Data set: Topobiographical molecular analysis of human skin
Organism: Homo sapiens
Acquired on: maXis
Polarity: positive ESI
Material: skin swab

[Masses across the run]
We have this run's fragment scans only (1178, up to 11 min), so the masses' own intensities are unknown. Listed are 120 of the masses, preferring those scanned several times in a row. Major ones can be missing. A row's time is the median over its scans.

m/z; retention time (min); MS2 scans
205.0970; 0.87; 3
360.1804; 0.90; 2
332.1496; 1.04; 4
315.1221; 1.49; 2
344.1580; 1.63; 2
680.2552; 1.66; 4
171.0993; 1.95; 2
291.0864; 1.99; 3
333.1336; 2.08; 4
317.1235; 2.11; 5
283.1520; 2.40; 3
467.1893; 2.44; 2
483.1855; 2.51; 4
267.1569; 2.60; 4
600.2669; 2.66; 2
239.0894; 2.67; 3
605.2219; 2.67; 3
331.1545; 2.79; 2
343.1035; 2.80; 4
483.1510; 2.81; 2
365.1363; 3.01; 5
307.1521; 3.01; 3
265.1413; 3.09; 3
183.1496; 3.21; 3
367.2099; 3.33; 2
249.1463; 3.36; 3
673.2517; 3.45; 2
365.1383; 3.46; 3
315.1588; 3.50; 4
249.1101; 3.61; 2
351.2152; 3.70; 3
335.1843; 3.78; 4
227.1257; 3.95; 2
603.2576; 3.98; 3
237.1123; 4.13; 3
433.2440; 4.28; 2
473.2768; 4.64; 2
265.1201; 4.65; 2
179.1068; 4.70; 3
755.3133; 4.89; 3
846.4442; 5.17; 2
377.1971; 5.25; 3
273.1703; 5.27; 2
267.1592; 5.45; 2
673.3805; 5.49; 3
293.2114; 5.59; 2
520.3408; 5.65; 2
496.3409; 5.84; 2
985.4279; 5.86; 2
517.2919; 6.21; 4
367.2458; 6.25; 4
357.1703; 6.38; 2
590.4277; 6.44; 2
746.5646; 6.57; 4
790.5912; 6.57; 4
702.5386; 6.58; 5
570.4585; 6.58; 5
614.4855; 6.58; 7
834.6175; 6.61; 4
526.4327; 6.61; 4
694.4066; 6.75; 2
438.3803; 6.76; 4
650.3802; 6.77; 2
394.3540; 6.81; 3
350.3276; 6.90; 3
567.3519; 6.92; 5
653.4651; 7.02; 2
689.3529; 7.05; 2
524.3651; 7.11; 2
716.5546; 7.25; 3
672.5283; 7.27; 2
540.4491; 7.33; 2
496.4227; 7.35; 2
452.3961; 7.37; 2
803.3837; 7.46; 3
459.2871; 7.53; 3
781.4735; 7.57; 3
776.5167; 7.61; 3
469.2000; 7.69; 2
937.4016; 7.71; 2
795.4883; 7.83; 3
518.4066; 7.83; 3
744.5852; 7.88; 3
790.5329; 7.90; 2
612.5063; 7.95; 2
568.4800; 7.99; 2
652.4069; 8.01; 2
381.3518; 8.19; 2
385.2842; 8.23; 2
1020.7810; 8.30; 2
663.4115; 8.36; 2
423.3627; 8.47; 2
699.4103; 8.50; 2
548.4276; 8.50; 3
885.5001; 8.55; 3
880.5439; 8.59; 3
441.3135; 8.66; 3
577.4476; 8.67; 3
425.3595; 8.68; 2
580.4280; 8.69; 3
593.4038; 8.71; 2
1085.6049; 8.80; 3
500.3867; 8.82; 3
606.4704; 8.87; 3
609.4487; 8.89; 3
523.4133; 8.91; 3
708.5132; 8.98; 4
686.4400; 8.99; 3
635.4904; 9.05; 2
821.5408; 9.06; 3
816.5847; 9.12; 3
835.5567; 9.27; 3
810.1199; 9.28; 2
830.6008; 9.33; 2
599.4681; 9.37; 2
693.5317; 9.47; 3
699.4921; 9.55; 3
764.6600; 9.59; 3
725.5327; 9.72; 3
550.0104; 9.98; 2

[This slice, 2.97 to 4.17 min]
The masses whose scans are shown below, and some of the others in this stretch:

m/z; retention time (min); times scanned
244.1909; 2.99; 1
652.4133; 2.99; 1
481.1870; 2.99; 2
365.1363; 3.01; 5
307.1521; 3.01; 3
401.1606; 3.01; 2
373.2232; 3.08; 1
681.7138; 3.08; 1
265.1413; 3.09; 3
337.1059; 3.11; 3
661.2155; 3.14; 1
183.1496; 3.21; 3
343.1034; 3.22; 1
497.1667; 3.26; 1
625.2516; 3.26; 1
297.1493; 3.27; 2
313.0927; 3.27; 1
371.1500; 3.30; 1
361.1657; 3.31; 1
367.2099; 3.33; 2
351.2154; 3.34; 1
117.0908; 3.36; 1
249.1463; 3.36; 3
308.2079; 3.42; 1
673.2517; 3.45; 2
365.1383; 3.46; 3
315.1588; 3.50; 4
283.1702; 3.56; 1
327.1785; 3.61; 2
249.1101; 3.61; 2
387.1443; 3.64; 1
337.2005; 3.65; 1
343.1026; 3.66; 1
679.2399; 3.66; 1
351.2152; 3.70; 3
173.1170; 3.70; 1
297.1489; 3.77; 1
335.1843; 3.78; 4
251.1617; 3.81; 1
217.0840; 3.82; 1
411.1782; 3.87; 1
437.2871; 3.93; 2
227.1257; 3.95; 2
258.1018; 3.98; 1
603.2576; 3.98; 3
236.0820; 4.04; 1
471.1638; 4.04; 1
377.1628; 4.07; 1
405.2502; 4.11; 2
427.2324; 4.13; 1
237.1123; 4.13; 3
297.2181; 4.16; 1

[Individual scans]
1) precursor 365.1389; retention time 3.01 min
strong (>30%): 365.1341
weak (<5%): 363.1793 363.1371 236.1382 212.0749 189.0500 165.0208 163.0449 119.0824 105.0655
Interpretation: Best ion formula, uncertain: C20H22NaO5+. This ion alone may not settle the call.

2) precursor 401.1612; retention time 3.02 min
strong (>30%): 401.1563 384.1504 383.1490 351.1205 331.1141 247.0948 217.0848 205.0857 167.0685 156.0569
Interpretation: Best ion formula, uncertain: C22H25O7+.
Peak formulas, by exact mass: 401.1563 C22H25O7+ precursor; 383.1490 C22H23O6+ loss of H2O; 351.1205 C21H19O5+; 331.1141 C18H19O6+ loss of C4H6O; 247.0948 C14H15O4+; 217.0848 C13H13O3+; 205.0857 C12H13O3+; 167.0685 C9H11O3+

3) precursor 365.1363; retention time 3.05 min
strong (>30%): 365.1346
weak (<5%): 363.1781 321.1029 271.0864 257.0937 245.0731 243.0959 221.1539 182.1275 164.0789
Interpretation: Best ion formula, uncertain: C20H22NaO5+. This ion alone may not settle the call.

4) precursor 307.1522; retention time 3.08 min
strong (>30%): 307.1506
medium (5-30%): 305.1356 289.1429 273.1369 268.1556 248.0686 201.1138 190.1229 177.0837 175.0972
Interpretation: Best ion formula, uncertain: C15H24NaO5+. This ion alone may not settle the call.

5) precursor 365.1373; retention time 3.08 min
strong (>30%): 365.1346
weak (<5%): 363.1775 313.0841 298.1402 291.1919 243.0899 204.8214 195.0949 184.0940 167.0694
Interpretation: Best ion formula, uncertain: C20H22NaO5+. This ion alone may not settle the call.

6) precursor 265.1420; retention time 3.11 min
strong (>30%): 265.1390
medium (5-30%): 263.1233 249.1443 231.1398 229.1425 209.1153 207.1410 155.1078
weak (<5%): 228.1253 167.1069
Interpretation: Best ion formula, uncertain: C15H21O4+. A better scan would help confirm this.

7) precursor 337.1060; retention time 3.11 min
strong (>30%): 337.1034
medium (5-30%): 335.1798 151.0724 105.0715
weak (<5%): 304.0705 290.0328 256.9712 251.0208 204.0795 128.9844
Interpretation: Best ion formula, uncertain: C18H18NaO5+. This ion alone may not settle the call.

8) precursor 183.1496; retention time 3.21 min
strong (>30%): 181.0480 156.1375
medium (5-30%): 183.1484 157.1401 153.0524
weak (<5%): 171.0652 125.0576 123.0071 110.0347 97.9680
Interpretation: Best ion formula, uncertain: C10H19N2O+. A better scan would help confirm this.
Peak formulas, by exact mass: 183.1484 C10H19N2O+ precursor; 156.1375 C9H18NO+ loss of HCN

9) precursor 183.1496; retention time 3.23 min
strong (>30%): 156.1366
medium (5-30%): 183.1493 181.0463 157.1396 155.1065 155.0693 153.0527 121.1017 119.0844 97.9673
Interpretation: Best ion formula, uncertain: C10H19N2O+.
Peak formulas, by exact mass: 183.1493 C10H19N2O+ precursor; 156.1366 C9H18NO+ loss of HCN; 121.1017 C9H13+ loss of CH6N2O; 119.0844 C9H11+

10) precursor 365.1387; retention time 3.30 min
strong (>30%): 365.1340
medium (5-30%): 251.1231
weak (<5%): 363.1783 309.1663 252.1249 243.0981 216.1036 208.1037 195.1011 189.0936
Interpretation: Best ion formula, uncertain: C20H22NaO5+. This ion alone may not settle the call.

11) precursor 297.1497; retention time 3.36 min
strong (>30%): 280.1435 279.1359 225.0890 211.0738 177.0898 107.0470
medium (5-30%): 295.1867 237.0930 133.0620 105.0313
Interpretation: Best ion formula, uncertain: C19H21O3+.
Peak formulas, by exact mass: 279.1359 C19H19O2+ loss of H2O; 225.0890 C15H13O2+ loss of C4H8O; 211.0738 C14H11O2+ loss of C5H10O; 177.0898 C11H13O2+; 107.0470 C7H7O+; 105.0313 C7H5O+

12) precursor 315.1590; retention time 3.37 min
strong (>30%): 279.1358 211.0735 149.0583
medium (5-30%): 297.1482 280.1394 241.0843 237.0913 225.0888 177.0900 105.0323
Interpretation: C19H23O4+; most likely C19H22O4 as [M+H]+. No structure assigned.
Peak formulas, by exact mass: 297.1482 C19H21O3+ loss of H2O; 279.1358 C19H19O2+ loss of 2 H2O; 241.0843 C15H13O3+ loss of C4H10O; 237.0913 C16H13O2+; 225.0888 C15H13O2+ loss of C4H10O2; 211.0735 C14H11O2+; 177.0900 C11H13O2+; 149.0583 C9H9O2+; 105.0323 C7H5O+

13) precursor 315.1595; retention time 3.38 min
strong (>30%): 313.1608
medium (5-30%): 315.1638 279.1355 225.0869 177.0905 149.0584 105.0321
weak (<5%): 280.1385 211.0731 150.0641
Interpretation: C19H23O4+; most likely C19H22O4 as [M+H]+. No structure assigned. Much of the strong signal is not assigned to this ion.

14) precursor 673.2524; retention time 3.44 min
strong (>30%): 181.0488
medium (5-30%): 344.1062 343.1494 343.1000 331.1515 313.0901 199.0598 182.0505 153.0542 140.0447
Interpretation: C34H41O14+; most likely C34H40O14 as [M+H]+. No structure assigned. Likely class: Tannins.
Peak formulas, by exact mass: 343.1000 C15H19O9+; 331.1515 C19H23O5+; 313.0901 C14H17O8+; 199.0598 C9H11O5+; 181.0488 C9H9O4+; 153.0542 C8H9O3+

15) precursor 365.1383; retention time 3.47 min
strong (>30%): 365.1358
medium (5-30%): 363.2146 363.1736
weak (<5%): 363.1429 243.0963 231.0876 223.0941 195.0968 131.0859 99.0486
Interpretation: Best ion formula, uncertain: C20H22NaO5+. This ion alone may not settle the call.

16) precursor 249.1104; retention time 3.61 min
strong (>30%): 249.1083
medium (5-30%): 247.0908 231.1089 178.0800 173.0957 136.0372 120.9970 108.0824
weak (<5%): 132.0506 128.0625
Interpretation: Ion formula C12H18NaO4+; adduct and structure open. This ion alone may not settle the call.

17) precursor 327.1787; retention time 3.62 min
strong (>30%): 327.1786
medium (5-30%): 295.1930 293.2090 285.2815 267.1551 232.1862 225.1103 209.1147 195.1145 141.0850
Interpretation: Ion formula C15H28NaO6+; adduct and structure open. This ion alone may not settle the call.

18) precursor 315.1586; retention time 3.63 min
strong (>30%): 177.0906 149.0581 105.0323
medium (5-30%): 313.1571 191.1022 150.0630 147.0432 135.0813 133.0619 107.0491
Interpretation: Best ion formula, uncertain: C19H23O4+.
Peak formulas, by exact mass: 177.0906 C11H13O2+; 149.0581 C9H9O2+; 147.0432 C9H7O2+; 135.0813 C9H11O+; 107.0491 C7H7O+; 105.0323 C7H5O+
Candidates for C19H22O4 [M+H]+, with the chance of each: OCCc1cccc(OCCCc2cc3c(cc2O)CCO3)c1, p=0.06; OCCc1ccc(OCCCc2cc3c(cc2O)CCO3)cc1, p=0.04; something else, p=0.90

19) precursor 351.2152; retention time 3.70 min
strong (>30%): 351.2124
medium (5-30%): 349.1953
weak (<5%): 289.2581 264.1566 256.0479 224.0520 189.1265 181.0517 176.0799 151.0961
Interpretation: Best ion formula, uncertain: C18H32NaO5+. This ion alone may not settle the call.

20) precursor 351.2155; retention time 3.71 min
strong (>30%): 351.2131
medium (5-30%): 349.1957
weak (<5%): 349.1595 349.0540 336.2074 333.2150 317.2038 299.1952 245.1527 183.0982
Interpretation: Best ion formula, uncertain: C18H32NaO5+. This ion alone may not settle the call.

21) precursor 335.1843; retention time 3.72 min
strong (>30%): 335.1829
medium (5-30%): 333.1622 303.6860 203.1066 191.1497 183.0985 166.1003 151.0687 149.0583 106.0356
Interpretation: Best ion formula, uncertain: C17H28NaO5+. This ion alone may not settle the call.

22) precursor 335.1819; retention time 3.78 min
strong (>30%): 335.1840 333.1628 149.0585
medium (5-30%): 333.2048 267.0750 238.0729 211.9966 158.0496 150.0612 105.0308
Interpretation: Best ion formula, uncertain: C17H28NaO5+. This ion alone may not settle the call. Much of the strong signal is not assigned to this ion.

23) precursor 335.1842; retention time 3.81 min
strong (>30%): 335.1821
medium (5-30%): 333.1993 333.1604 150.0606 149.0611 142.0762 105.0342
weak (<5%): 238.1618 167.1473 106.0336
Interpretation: Best ion formula, uncertain: C17H28NaO5+. This ion alone may not settle the call.

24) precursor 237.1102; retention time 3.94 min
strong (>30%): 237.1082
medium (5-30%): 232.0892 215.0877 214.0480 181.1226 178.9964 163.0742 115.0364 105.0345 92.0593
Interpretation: Best ion formula, uncertain: C13H17O4+. A better scan would help confirm this.

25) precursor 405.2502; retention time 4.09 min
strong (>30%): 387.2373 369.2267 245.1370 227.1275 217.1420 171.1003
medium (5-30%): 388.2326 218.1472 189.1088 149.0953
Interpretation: Best ion formula, uncertain: C20H37O8+.
Peak formulas, by exact mass: 387.2373 C20H35O7+ loss of H2O; 369.2267 C20H33O6+ loss of 2 H2O; 245.1370 C12H21O5+; 227.1275 C12H19O4+; 217.1420 C11H21O4+; 171.1003 C9H15O3+; 149.0953 C10H13O+

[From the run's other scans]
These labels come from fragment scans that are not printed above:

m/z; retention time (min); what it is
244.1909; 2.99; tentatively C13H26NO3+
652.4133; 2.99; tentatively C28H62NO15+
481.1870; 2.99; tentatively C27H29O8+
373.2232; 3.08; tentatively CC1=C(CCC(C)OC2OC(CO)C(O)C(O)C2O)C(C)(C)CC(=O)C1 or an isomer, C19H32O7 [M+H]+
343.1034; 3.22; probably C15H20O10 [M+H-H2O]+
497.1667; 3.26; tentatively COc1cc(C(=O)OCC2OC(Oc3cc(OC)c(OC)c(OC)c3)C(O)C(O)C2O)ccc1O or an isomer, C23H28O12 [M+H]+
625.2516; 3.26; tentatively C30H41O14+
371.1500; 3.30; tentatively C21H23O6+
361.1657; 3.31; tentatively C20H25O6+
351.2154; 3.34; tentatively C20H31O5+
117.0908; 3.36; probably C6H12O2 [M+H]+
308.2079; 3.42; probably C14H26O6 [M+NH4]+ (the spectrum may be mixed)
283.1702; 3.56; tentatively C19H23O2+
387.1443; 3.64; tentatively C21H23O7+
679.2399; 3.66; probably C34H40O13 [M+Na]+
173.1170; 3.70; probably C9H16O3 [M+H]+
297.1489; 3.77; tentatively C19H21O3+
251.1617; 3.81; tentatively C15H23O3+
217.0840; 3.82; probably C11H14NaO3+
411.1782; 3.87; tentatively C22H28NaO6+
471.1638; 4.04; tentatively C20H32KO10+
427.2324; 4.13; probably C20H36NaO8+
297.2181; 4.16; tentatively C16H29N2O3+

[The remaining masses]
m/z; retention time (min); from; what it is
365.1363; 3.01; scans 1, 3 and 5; tentatively C20H22NaO5+
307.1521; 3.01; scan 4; tentatively C15H24NaO5+
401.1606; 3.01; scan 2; tentatively C22H25O7+
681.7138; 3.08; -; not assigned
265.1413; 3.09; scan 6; tentatively C15H21O4+
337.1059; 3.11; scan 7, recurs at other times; tentatively C18H18NaO5+ (perhaps background, or a peak's tail)
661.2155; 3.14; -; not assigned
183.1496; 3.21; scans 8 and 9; tentatively C10H19N2O+
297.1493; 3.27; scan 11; tentatively C19H21O3+
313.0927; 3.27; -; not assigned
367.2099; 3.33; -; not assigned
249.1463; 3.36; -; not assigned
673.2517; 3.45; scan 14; probably C34H40O14 [M+H]+
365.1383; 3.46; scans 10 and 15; tentatively C20H22NaO5+
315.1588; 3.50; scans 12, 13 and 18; probably C19H22O4 [M+H]+
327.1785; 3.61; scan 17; probably C15H28NaO6+
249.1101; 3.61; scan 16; probably C12H18NaO4+
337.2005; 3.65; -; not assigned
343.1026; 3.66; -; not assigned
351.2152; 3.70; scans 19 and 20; tentatively C18H32NaO5+
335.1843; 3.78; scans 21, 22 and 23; tentatively C17H28NaO5+
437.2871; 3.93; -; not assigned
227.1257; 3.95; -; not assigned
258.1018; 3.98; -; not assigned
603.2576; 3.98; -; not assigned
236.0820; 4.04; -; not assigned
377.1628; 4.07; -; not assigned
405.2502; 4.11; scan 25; tentatively C20H37O8+
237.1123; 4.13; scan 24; tentatively C13H17O4+